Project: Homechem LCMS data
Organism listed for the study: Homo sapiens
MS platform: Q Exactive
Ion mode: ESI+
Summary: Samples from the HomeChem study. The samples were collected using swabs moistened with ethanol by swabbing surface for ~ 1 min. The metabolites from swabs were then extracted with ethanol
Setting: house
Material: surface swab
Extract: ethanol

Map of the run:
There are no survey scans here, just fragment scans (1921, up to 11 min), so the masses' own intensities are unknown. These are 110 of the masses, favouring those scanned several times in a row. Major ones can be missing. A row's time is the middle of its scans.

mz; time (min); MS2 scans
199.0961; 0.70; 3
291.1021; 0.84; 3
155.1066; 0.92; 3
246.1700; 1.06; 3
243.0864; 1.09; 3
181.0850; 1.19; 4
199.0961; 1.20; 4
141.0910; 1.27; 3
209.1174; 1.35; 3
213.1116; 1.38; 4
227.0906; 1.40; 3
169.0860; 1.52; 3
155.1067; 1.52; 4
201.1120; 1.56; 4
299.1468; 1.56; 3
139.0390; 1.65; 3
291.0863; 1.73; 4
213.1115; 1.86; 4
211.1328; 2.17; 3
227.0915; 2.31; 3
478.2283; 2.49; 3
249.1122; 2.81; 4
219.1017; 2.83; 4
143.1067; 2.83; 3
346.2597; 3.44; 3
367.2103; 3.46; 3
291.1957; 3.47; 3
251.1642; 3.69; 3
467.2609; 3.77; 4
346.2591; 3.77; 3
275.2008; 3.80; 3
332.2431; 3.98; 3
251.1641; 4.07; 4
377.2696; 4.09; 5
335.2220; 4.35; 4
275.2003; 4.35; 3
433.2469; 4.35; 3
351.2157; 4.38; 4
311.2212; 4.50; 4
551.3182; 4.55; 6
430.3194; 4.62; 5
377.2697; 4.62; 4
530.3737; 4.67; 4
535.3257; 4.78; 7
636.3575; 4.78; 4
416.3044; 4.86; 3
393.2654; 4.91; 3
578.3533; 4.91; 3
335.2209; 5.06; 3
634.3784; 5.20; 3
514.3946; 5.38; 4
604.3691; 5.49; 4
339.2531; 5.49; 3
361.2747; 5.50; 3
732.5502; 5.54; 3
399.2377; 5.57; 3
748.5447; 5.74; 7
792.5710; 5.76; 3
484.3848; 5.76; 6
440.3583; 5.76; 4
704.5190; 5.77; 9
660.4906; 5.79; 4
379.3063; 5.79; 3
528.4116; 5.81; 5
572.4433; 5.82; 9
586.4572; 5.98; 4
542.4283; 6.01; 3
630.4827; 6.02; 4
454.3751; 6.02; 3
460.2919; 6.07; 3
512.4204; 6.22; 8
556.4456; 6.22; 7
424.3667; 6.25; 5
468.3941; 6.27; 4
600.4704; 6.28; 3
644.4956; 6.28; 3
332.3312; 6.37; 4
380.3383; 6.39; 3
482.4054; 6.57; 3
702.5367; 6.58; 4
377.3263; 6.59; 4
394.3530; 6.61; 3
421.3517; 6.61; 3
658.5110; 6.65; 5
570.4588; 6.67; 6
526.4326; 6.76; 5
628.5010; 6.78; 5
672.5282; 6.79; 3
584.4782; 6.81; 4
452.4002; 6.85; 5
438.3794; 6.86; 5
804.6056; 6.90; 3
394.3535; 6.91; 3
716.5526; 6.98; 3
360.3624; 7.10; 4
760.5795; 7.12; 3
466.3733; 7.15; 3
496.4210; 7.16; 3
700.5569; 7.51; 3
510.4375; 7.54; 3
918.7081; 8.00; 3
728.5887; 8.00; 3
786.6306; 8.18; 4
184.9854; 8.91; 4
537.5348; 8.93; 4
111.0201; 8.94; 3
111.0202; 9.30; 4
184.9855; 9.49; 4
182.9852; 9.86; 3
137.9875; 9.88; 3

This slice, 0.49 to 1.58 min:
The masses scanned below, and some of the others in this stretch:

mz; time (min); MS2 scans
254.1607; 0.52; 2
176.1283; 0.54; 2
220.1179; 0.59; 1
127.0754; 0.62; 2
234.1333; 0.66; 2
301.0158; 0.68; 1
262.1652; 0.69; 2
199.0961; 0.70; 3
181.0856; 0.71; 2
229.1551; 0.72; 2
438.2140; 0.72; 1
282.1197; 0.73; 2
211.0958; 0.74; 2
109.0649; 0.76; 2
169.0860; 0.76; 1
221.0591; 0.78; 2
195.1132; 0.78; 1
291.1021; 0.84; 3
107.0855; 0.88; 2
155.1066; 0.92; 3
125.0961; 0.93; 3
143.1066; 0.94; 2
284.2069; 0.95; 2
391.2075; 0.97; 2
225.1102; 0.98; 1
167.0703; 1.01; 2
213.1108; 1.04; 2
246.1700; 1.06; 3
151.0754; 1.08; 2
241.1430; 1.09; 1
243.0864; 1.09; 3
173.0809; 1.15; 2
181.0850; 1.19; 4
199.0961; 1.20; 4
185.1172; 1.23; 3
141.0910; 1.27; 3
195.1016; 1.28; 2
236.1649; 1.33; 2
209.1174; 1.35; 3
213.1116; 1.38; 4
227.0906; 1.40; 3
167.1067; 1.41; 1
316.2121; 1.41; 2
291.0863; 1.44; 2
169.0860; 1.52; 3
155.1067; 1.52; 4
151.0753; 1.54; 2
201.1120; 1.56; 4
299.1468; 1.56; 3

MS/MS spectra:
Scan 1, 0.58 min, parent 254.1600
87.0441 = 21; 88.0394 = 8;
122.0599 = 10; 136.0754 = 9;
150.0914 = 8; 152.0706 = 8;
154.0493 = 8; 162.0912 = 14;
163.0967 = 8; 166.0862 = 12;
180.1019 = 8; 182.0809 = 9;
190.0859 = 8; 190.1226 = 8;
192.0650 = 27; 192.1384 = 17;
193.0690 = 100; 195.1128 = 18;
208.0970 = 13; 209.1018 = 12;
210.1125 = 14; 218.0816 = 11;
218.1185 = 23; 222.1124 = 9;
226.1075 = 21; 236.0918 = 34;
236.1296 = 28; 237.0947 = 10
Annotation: Tentative composition C10H24NO6+. Another ion of the same compound would help confirm this.

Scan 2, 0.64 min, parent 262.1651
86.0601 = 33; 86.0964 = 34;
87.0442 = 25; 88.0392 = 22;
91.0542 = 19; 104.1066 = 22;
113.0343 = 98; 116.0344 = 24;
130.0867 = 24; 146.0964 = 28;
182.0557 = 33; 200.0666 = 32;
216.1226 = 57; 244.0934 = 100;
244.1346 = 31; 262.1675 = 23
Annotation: Tentative composition C12H24NO5+. This scan alone may not settle the call.

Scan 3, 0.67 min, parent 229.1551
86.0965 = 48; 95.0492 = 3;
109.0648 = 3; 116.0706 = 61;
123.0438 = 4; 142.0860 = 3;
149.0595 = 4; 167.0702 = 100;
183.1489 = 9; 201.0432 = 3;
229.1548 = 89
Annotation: C11H21N2O3+; most likely C11H20N2O3 as [M+H]+. No structure assigned. (p = 0.96).
Peak assignments:
229.1548 C11H21N2O3+ precursor
183.1489 C10H19N2O+ (loss of CH2O2)
116.0706 C5H10NO2+
86.0965 C5H12N+

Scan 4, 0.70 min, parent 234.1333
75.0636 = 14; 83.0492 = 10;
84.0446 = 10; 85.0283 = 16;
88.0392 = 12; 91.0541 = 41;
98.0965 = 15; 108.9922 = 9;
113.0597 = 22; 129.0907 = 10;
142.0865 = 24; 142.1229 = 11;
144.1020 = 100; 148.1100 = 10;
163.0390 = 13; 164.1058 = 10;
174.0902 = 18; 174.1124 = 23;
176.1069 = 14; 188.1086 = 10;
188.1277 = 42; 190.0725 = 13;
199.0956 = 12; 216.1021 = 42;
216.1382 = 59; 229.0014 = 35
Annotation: [M+H]+ of C10H19NO5; a weak lead is CC(C)CC(NC(C(=O)O)C(C)O)C(=O)O or something close to it. (p = 0.56). Class: Carboxylic acids and derivatives.
Peak assignments:
199.0956 C10H15O4+ (loss of H2O + NH3)
188.1277 C9H18NO3+ (loss of CH2O2)
174.1124 C8H16NO3+ (loss of C2H4O2)
144.1020 C7H14NO2+ (loss of C3H6O3)
142.1229 C8H16NO+ (loss of C2H4O4)
142.0865 C7H12NO2+ (loss of C3H8O3)
129.0907 C7H13O2+
113.0597 C6H9O2+
98.0965 C6H12N+
91.0541 C7H7+
88.0392 C3H6NO2+
85.0283 C4H5O2+
84.0446 C4H6NO+
83.0492 C5H7O+

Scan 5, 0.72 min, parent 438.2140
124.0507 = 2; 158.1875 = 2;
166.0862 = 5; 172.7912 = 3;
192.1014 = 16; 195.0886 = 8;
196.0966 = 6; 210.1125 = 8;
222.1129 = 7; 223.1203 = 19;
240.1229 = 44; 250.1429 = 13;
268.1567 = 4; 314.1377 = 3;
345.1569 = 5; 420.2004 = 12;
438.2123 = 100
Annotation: Formula candidates: C23H28N5O4+ 0.63. Top candidate: [M+H]+ of C23H27N5O4. Under C23H28N5O4+: fragments: 345.1569 C17H21N4O4+, 250.1429 C14H20NO3+, 240.1229 C12H18NO4+, 222.1129 C12H16NO3+, 210.1125 C11H16NO3+, 196.0966 C10H14NO3+, 192.1014 C11H14NO2+, 166.0862 C9H12NO2+, 124.0507 C5H6N3O+.

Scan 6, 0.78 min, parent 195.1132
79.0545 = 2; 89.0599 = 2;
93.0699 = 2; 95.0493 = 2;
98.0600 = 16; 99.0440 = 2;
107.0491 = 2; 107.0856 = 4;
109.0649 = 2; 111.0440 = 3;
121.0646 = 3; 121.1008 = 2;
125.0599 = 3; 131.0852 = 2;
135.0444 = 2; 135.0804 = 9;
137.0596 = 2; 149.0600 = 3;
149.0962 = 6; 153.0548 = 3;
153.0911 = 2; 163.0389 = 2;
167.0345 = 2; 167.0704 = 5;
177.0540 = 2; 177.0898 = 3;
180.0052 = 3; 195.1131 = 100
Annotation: Tentative composition C10H15N2O2+. The call may need more than this one scan. (p = 0.75).
Peak assignments:
195.1131 C10H15N2O2+ precursor
153.0911 C9H13O2+ (loss of CH2N2)
149.0600 C9H9O2+ (loss of CH6N2)
137.0596 C8H9O2+ (loss of C2H6N2)
135.0804 C9H11O+ (loss of CH4N2O)
135.0444 C8H7O2+ (loss of C2H8N2)
125.0599 C7H9O2+ (loss of C3H6N2)
121.1008 C9H13+ (loss of CH2N2O2)
121.0646 C8H9O+ (loss of C2H6N2O)
111.0440 C6H7O2+ (loss of C4H8N2)
109.0649 C7H9O+ (loss of C3H6N2O)
107.0856 C8H11+ (loss of C2H4N2O2)
107.0491 C7H7O+ (loss of C3H8N2O)
99.0440 C5H7O2+ (loss of C5H8N2)
98.0600 C5H8NO+ (loss of C5H7NO)
95.0493 C6H7O+
93.0699 C7H9+
79.0545 C6H7+

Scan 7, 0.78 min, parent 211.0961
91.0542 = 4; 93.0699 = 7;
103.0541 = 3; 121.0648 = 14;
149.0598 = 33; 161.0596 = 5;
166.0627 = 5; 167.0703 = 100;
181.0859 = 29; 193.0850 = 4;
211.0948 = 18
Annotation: Tentative composition C11H15O4+. This scan alone may not settle the call. (p = 0.79).
Peak assignments:
211.0948 C11H15O4+ precursor
181.0859 C10H13O3+ (loss of CH2O)
167.0703 C9H11O3+ (loss of C2H4O)
161.0596 C10H9O2+
149.0598 C9H9O2+ (loss of C2H6O2)
121.0648 C8H9O+ (loss of C3H6O3)
93.0699 C7H9+
91.0542 C7H7+

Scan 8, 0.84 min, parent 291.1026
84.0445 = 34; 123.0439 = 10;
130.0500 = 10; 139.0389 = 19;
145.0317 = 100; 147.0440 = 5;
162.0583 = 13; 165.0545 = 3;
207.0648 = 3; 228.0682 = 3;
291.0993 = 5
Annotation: [M+H]+ of C11H18N2O5S; a weak lead is Glutamyl-S-allylcysteine, C=CCSCC(NC(=O)CCC(N)C(=O)O)C(=O)O or something close to it. (p = 0.66).
Peak assignments:
291.0993 C11H19N2O5S+ precursor
162.0583 C6H12NO2S+
147.0440 C9H7O2+
145.0317 C6H9O2S+
139.0389 C7H7O3+
130.0500 C5H8NO3+
123.0439 C7H7O2+
84.0445 C4H6NO+
Ranked candidates for C11H18N2O5S [M+H]+:
Glutamyl-S-allylcysteine, C=CCSCC(NC(=O)CCC(N)C(=O)O)C(=O)O: 14%
CC=CSCC(NC(=O)CCC(N)C(=O)O)C(=O)O: 11%
none of these: 75%

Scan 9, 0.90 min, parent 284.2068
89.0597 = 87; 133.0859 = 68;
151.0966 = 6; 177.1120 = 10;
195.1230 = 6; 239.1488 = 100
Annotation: [M+NH4]+ of C12H26O6; best candidate, uncertain: 3,6,9,12,15-Pentaoxaheptadecan-1-ol, CCOCCOCCOCCOCCOCCO. (p = 0.55).
Peak assignments:
239.1488 C10H23O6+ (loss of C2H7N)
195.1230 C8H19O5+ (loss of C4H11NO)
151.0966 C6H15O4+
133.0859 C6H13O3+
89.0597 C4H9O2+
Ranked candidates for C12H26O6 [M+NH4]+:
3,6,9,12,15-Pentaoxaheptadecan-1-ol, CCOCCOCCOCCOCCOCCO: 55%
none of these: 45%

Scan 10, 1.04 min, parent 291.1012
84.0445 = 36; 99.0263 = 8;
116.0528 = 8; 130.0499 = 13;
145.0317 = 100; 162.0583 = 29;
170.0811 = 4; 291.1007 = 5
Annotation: [M+H]+ of C11H18N2O5S; best candidate, uncertain: CC=CSCC(NC(=O)CCC(N)C(=O)O)C(=O)O. (p = 0.66). Class: Carboxylic acids and derivatives.
Peak assignments:
291.1007 C11H19N2O5S+ precursor
162.0583 C6H12NO2S+
145.0317 C6H9O2S+
130.0499 C5H8NO3+
116.0528 C5H10NS+
99.0263 C5H7S+
84.0445 C4H6NO+
Ranked candidates for C11H18N2O5S [M+H]+:
CC=CSCC(NC(=O)CCC(N)C(=O)O)C(=O)O: 66%
none of these: 34%

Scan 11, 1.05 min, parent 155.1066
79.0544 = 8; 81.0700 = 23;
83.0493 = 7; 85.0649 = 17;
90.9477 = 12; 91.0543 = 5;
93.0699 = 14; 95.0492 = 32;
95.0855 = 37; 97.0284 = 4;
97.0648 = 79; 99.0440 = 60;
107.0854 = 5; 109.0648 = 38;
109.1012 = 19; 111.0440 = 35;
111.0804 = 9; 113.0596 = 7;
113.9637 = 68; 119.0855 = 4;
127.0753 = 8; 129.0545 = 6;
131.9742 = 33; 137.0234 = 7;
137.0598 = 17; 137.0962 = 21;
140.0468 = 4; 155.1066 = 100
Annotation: C9H15O2+; most likely C9H14O2 as [M+H]+. No structure assigned. (p = 0.85).
Peak assignments:
155.1066 C9H15O2+ precursor
137.0962 C9H13O+ (loss of H2O)
127.0753 C7H11O2+ (loss of C2H4)
119.0855 C9H11+ (loss of 2 H2O)
113.0596 C6H9O2+ (loss of C3H6)
111.0804 C7H11O+ (loss of C2H4O)
111.0440 C6H7O2+ (loss of C3H8)
109.1012 C8H13+ (loss of CH2O2)
109.0648 C7H9O+ (loss of C2H6O)
107.0854 C8H11+ (loss of CH4O2)
99.0440 C5H7O2+ (loss of C4H8)
97.0648 C6H9O+ (loss of C3H6O)
97.0284 C5H5O2+ (loss of C4H10)
95.0855 C7H11+ (loss of C2H4O2)
95.0492 C6H7O+ (loss of C3H8O)
93.0699 C7H9+ (loss of C2H6O2)
91.0543 C7H7+
85.0649 C5H9O+ (loss of C4H6O)
83.0493 C5H7O+ (loss of C4H8O)
81.0700 C6H9+ (loss of C3H6O2)
79.0544 C6H7+ (loss of C3H8O2)

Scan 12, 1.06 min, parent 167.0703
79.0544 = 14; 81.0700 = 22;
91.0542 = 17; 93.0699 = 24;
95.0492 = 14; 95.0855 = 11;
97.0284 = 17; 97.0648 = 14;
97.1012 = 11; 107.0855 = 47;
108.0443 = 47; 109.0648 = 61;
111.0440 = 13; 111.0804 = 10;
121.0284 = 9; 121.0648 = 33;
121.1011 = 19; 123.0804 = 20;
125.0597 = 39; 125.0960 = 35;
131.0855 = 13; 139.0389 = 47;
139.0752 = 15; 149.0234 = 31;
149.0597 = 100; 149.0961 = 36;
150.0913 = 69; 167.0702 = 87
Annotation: C9H11O3+; most likely C9H10O3 as [M+H]+. No structure assigned. (p = 0.80).
Peak assignments:
167.0702 C9H11O3+ precursor
149.0597 C9H9O2+ (loss of H2O)
139.0752 C8H11O2+ (loss of CO)
139.0389 C7H7O3+ (loss of C2H4)
125.0597 C7H9O2+ (loss of C2H2O)
123.0804 C8H11O+ (loss of CO2)
121.0648 C8H9O+ (loss of CH2O2)
121.0284 C7H5O2+ (loss of C2H6O)
111.0804 C7H11O+ (loss of C2O2)
111.0440 C6H7O2+ (loss of C3H4O)
109.0648 C7H9O+ (loss of C2H2O2)
97.0648 C6H9O+ (loss of C3H2O2)
97.0284 C5H5O2+ (loss of C4H6O)
95.0855 C7H11+ (loss of C2O3)
95.0492 C6H7O+ (loss of C3H4O2)
93.0699 C7H9+ (loss of C2H2O3)
91.0542 C7H7+ (loss of C2H4O3)
81.0700 C6H9+ (loss of C3H2O3)
79.0544 C6H7+ (loss of C3H4O3)

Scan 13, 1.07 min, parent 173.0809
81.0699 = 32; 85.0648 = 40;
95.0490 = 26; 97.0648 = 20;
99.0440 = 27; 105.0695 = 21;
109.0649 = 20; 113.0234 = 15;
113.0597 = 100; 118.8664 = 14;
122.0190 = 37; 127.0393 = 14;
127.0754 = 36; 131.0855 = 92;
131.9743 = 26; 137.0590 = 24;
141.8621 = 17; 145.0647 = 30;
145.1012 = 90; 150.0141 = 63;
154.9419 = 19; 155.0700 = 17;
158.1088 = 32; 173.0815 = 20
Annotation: C8H13O4+; most likely C8H12O4 as [M+H]+. No structure assigned.

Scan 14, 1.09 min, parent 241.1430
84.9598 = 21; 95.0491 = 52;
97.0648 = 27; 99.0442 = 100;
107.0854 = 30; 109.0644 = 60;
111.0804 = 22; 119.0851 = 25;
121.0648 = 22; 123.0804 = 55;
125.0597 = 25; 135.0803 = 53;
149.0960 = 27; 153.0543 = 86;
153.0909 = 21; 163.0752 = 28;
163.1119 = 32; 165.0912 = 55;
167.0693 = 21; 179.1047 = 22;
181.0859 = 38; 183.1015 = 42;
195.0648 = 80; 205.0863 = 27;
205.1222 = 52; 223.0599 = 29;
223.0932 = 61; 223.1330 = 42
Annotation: Tentative composition C13H21O4+. This scan alone may not settle the call. (p = 0.75).
Peak assignments:
223.1330 C13H19O3+ (loss of H2O)
205.1222 C13H17O2+ (loss of 2 H2O)
183.1015 C10H15O3+ (loss of C3H6O)
181.0859 C10H13O3+ (loss of C3H8O)
167.0693 C9H11O3+ (loss of C4H10O)
165.0912 C10H13O2+ (loss of C3H8O2)
163.1119 C11H15O+ (loss of C2H6O3)
163.0752 C10H11O2+
153.0909 C9H13O2+ (loss of C4H8O2)
153.0543 C8H9O3+ (loss of C5H12O)
149.0960 C10H13O+ (loss of C3H8O3)
135.0803 C9H11O+
125.0597 C7H9O2+
123.0804 C8H11O+
121.0648 C8H9O+
119.0851 C9H11+
111.0804 C7H11O+
109.0644 C7H9O+
107.0854 C8H11+
99.0442 C5H7O2+
97.0648 C6H9O+
95.0491 C6H7O+
Ranked candidates for C13H20O4 [M+H]+:
tridecane-2,5,8,11-tetrone, CCC(=O)CCC(=O)CCC(=O)CCC(C)=O: 6%
tridecane-2,5,8,12-tetrone, CC(=O)CCCC(=O)CCC(=O)CCC(C)=O: 4%
tridecane-2,5,9,12-tetrone, CC(=O)CCC(=O)CCCC(=O)CCC(C)=O: 4%
none of these: 86%

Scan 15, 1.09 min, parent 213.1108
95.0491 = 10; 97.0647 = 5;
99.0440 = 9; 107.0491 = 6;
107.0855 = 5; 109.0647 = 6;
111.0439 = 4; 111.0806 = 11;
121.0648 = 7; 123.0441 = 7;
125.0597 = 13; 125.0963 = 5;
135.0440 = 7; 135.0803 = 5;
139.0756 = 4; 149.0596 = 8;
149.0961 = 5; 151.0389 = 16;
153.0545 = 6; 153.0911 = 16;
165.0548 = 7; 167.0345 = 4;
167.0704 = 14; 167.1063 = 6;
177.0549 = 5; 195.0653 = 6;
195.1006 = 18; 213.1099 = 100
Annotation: Precursor loses H2O to 195.1006, CH2O2 to 167.1063. Low-mass fragments fit 167.0704 C9H11O3+, 153.0911 C9H13O2+, 153.0545 C8H9O3+, 149.0961 C10H13O+, 139.0756 C8H11O2+, 135.0803 C9H11O+, 125.0963 C8H13O+, 125.0597 C7H9O2+, 123.0441 C7H7O2+, 121.0648 C8H9O+, 111.0806 C7H11O+, 111.0439 C6H7O2+, 109.0647 C7H9O+, 107.0855 C8H11+, 107.0491 C7H7O+, 99.0440 C5H7O2+, 97.0647 C6H9O+, 95.0491 C6H7O+.

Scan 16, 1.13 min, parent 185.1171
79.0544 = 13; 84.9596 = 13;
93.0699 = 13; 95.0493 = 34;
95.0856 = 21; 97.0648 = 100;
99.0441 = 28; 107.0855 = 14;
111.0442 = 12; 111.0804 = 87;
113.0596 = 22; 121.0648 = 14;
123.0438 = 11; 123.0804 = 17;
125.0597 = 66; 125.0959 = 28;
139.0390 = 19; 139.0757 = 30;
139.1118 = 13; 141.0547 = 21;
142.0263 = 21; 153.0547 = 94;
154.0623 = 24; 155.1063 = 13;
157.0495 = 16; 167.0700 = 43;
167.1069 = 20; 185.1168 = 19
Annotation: C10H17O3+; most likely C10H16O3 as [M+H]+. No structure assigned. (p = 0.86).
Peak assignments:
185.1168 C10H17O3+ precursor
167.1069 C10H15O2+ (loss of H2O)
155.1063 C9H15O2+ (loss of CH2O)
141.0547 C7H9O3+ (loss of C3H8)
139.1118 C9H15O+ (loss of CH2O2)
139.0757 C8H11O2+ (loss of C2H6O)
125.0959 C8H13O+ (loss of C2H4O2)
125.0597 C7H9O2+ (loss of C3H8O)
123.0804 C8H11O+ (loss of C2H6O2)
123.0438 C7H7O2+
121.0648 C8H9O+
113.0596 C6H9O2+ (loss of C4H8O)
111.0804 C7H11O+ (loss of C3H6O2)
111.0442 C6H7O2+ (loss of C4H10O)
107.0855 C8H11+ (loss of C2H6O3)
99.0441 C5H7O2+ (loss of C5H10O)
97.0648 C6H9O+ (loss of C4H8O2)
95.0856 C7H11+ (loss of C3H6O3)
95.0493 C6H7O+ (loss of C4H10O2)
93.0699 C7H9+ (loss of C3H8O3)
79.0544 C6H7+

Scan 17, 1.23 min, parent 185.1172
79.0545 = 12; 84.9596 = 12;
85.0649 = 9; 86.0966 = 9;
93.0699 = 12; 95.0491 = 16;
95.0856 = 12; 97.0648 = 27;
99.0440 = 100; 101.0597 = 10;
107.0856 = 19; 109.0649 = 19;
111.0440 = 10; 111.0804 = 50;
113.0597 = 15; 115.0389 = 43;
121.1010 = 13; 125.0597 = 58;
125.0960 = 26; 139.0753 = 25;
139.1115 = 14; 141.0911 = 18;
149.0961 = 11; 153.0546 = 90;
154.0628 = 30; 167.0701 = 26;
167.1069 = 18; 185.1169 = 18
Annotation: C10H17O3+; most likely C10H16O3 as [M+H]+. No structure assigned. (p = 0.80).
Peak assignments:
185.1169 C10H17O3+ precursor
167.1069 C10H15O2+ (loss of H2O)
149.0961 C10H13O+ (loss of 2 H2O)
141.0911 C8H13O2+ (loss of C2H4O)
139.1115 C9H15O+ (loss of CH2O2)
139.0753 C8H11O2+ (loss of C2H6O)
125.0960 C8H13O+ (loss of C2H4O2)
125.0597 C7H9O2+ (loss of C3H8O)
121.1010 C9H13+ (loss of CH2O2 + H2O)
115.0389 C5H7O3+ (loss of C5H10)
113.0597 C6H9O2+ (loss of C4H8O)
111.0804 C7H11O+ (loss of C3H6O2)
111.0440 C6H7O2+ (loss of C4H10O)
109.0649 C7H9O+ (loss of C3H8O2)
107.0856 C8H11+ (loss of C2H6O3)
101.0597 C5H9O2+ (loss of C5H8O)
99.0440 C5H7O2+ (loss of C5H10O)
97.0648 C6H9O+ (loss of C4H8O2)
95.0856 C7H11+ (loss of C3H6O3)
95.0491 C6H7O+ (loss of C4H10O2)
93.0699 C7H9+ (loss of C3H8O3)
85.0649 C5H9O+
79.0545 C6H7+

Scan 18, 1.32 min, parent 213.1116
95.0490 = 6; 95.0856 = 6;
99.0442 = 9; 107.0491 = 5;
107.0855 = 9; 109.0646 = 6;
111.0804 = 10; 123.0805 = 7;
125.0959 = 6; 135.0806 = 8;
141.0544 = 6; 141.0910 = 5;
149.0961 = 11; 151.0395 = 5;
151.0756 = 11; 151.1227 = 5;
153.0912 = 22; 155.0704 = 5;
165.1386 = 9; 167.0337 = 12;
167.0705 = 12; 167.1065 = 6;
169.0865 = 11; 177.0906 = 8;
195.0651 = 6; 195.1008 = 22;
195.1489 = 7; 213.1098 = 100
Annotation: Precursor loses H2O to 195.1008, C2H6O to 167.0705, C2H4O2 to 153.0912, CH2O2 + H2O to 149.0961. Low-mass fragments fit 169.0865 C9H13O3+, 167.0705 C9H11O3+, 155.0704 C8H11O3+, 153.0912 C9H13O2+, 151.0756 C9H11O2+, 149.0961 C10H13O+, 141.0910 C8H13O2+, 141.0544 C7H9O3+, 135.0806 C9H11O+, 125.0959 C8H13O+, 123.0805 C8H11O+, 111.0804 C7H11O+, 109.0646 C7H9O+, 107.0855 C8H11+, 107.0491 C7H7O+, 99.0442 C5H7O2+, 95.0856 C7H11+, 95.0490 C6H7O+.

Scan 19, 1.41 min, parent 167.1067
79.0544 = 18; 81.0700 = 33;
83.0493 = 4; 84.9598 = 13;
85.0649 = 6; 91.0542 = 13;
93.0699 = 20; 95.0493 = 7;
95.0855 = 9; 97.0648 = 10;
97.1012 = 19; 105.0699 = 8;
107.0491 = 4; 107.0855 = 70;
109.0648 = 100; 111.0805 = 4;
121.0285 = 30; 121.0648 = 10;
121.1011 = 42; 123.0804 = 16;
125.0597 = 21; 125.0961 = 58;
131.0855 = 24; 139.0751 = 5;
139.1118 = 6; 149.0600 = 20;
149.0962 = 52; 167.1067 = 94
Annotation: Composition C10H15O2+; not identified further. (p = 1.00).
Peak assignments:
167.1067 C10H15O2+ precursor
149.0962 C10H13O+ (loss of H2O)
139.1118 C9H15O+ (loss of CO)
139.0751 C8H11O2+ (loss of C2H4)
131.0855 C10H11+ (loss of 2 H2O)
125.0961 C8H13O+ (loss of C2H2O)
125.0597 C7H9O2+ (loss of C3H6)
123.0804 C8H11O+ (loss of C2H4O)
121.1011 C9H13+ (loss of CH2O2)
121.0648 C8H9O+ (loss of C2H6O)
111.0805 C7H11O+ (loss of C3H4O)
109.0648 C7H9O+ (loss of C3H6O)
107.0855 C8H11+ (loss of C2H4O2)
105.0699 C8H9+ (loss of C2H6O2)
97.1012 C7H13+ (loss of C3H2O2)
97.0648 C6H9O+ (loss of C4H6O)
95.0855 C7H11+ (loss of C3H4O2)
95.0493 C6H7O+ (loss of C4H8O)
93.0699 C7H9+ (loss of C3H6O2)
91.0542 C7H7+ (loss of C3H8O2)
85.0649 C5H9O+ (loss of C5H6O)
81.0700 C6H9+ (loss of C4H6O2)
79.0544 C6H7+ (loss of C4H8O2)

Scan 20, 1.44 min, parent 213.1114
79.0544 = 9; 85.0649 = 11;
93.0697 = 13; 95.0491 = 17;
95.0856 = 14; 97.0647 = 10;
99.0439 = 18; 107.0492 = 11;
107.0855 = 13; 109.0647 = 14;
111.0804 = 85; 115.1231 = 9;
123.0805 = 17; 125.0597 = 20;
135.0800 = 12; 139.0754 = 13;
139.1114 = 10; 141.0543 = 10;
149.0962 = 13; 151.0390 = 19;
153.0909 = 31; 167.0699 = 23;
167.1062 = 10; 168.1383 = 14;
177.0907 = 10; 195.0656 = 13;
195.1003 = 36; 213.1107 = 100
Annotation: C11H17O4+; most likely C11H16O4 as [M+H]+. No structure assigned. This scan alone may not settle the call. (p = 0.80).
Peak assignments:
213.1107 C11H17O4+ precursor
177.0907 C11H13O2+ (loss of 2 H2O)
167.1062 C10H15O2+ (loss of CH2O2)
167.0699 C9H11O3+ (loss of C2H6O)
153.0909 C9H13O2+ (loss of C2H4O2)
151.0390 C8H7O3+
149.0962 C10H13O+ (loss of CH2O2 + H2O)
141.0543 C7H9O3+ (loss of C4H8O)
139.1114 C9H15O+ (loss of C2H2O3)
139.0754 C8H11O2+ (loss of C3H6O2)
135.0800 C9H11O+ (loss of C2H6O3)
125.0597 C7H9O2+ (loss of C4H8O2)
123.0805 C8H11O+ (loss of C3H6O3)
111.0804 C7H11O+
109.0647 C7H9O+
107.0855 C8H11+
107.0492 C7H7O+
99.0439 C5H7O2+
97.0647 C6H9O+
95.0856 C7H11+
95.0491 C6H7O+
93.0697 C7H9+
85.0649 C5H9O+
79.0544 C6H7+

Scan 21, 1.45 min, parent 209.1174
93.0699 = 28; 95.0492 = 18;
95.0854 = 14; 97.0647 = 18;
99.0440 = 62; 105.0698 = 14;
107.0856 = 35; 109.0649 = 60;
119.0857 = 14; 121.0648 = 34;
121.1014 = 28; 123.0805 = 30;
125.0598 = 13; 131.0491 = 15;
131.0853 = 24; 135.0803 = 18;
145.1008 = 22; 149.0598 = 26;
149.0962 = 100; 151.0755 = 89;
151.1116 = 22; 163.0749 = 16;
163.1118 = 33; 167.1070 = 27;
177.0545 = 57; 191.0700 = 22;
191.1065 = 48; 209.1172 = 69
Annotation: Composition C12H17O3+; not identified further. (p = 1.00).
Peak assignments:
209.1172 C12H17O3+ precursor
191.1065 C12H15O2+ (loss of H2O)
167.1070 C10H15O2+ (loss of C2H2O)
163.1118 C11H15O+ (loss of CH2O2)
163.0749 C10H11O2+ (loss of C2H6O)
151.1116 C10H15O+ (loss of C2H2O2)
151.0755 C9H11O2+ (loss of C3H6O)
149.0962 C10H13O+ (loss of C2H4O2)
149.0598 C9H9O2+ (loss of C3H8O)
145.1008 C11H13+ (loss of CH2O2 + H2O)
135.0803 C9H11O+ (loss of C3H6O2)
131.0853 C10H11+ (loss of C2H6O3)
131.0491 C9H7O+
125.0598 C7H9O2+ (loss of C5H8O)
123.0805 C8H11O+ (loss of C4H6O2)
121.1014 C9H13+ (loss of C3H4O3)
121.0648 C8H9O+ (loss of C4H8O2)
119.0857 C9H11+ (loss of C3H6O3)
109.0649 C7H9O+
107.0856 C8H11+
105.0698 C8H9+
99.0440 C5H7O2+
97.0647 C6H9O+
95.0854 C7H11+
95.0492 C6H7O+
93.0699 C7H9+

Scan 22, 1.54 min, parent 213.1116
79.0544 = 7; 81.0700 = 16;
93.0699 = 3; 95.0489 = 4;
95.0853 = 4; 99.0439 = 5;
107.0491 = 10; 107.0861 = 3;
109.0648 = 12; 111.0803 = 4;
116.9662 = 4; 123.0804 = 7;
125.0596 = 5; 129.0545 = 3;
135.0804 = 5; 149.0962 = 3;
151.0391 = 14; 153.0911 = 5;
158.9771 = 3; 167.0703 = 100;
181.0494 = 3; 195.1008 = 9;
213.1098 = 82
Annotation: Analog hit: Papyracillic acid A | C=C1C(C)C(C)(O)OC12OC(=O)C=C2OC | [M+H]+ | delta -13.9793 | +H2 -O. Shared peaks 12, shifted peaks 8. Likely C11H16O4, observed as [M+H]+. Treat the relationship as a lead only.
Peak assignments:
213.1098 C11H17O4+ precursor
195.1008 C11H15O3+ (loss of H2O)
167.0703 C9H11O3+ (loss of C2H6O)
153.0911 C9H13O2+ (loss of C2H4O2)
149.0962 C10H13O+ (loss of CH2O2 + H2O)
135.0804 C9H11O+ (loss of C2H6O3)
125.0596 C7H9O2+ (loss of C4H8O2)
123.0804 C8H11O+ (loss of C3H6O3)
111.0803 C7H11O+
109.0648 C7H9O+
107.0861 C8H11+
107.0491 C7H7O+
99.0439 C5H7O2+
95.0853 C7H11+
95.0489 C6H7O+
93.0699 C7H9+
81.0700 C6H9+
79.0544 C6H7+

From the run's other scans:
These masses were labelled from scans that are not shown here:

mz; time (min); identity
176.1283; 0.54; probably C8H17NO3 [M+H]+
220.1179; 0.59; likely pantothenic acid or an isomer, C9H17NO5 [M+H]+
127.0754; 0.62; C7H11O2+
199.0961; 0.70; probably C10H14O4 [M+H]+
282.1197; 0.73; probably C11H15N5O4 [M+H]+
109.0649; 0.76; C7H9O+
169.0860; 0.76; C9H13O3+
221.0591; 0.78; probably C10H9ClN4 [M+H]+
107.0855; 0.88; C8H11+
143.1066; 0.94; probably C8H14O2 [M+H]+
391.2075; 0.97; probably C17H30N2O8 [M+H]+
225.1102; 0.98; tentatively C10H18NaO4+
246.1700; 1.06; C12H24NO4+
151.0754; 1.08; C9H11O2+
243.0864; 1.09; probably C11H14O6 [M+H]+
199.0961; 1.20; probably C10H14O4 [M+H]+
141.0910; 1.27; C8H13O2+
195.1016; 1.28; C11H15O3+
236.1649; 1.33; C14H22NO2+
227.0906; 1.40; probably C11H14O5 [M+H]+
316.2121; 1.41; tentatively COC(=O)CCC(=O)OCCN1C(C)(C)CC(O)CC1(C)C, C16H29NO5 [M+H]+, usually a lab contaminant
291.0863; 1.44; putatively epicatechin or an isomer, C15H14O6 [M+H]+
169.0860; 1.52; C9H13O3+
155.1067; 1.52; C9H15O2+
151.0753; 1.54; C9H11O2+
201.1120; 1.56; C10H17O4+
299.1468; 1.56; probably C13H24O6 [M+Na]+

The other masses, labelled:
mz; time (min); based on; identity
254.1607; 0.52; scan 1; tentatively C10H24NO6+
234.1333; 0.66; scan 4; tentatively CC(C)CC(NC(C(=O)O)C(C)O)C(=O)O or an isomer, C10H19NO5 [M+H]+
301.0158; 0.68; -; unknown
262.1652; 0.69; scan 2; tentatively C12H24NO5+
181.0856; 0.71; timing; probably [M+H-H2O]+ of the molecule that gives 199.0961 (C10H14O4)
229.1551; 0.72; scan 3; probably C11H20N2O3 [M+H]+
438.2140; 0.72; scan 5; unknown
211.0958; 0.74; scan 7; tentatively C11H15O4+
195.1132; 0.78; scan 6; tentatively C10H15N2O2+
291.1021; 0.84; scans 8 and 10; tentatively Glutamyl-S-allylcysteine or an isomer, C11H18N2O5S [M+H]+
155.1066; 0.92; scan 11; probably C9H14O2 [M+H]+
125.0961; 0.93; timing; probably [M+H-H2O]+ of the molecule that gives 143.1066 (C8H14O2)
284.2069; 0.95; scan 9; tentatively 3,6,9,12,15-Pentaoxaheptadecan-1-ol, C12H26O6 [M+NH4]+, usually a lab contaminant
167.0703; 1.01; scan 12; probably C9H10O3 [M+H]+
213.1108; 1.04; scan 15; unknown
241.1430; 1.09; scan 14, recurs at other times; tentatively C13H21O4+ (perhaps background, or a peak's tail)
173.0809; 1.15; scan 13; probably C8H12O4 [M+H]+
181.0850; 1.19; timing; probably [M+H-H2O]+ of the molecule that gives 199.0961 (C10H14O4)
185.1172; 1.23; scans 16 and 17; probably C10H16O3 [M+H]+
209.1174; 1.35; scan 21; C12H17O3+
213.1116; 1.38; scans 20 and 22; probably C11H16O4 [M+H]+
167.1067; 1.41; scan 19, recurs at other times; C10H15O2+ (perhaps background, or a peak's tail)

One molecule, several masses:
- At 0.70 min, 2 masses probably come from one molecule, C10H14O4: 199.0961 [M+H]+ and 181.0856 [M+H-H2O]+.
- At 0.94 min, 2 masses probably come from one molecule, C8H14O2: 143.1066 [M+H]+ and 125.0961 [M+H-H2O]+.
- At 1.20 min, 2 masses probably come from one molecule, C10H14O4: 199.0961 [M+H]+ and 181.0850 [M+H-H2O]+.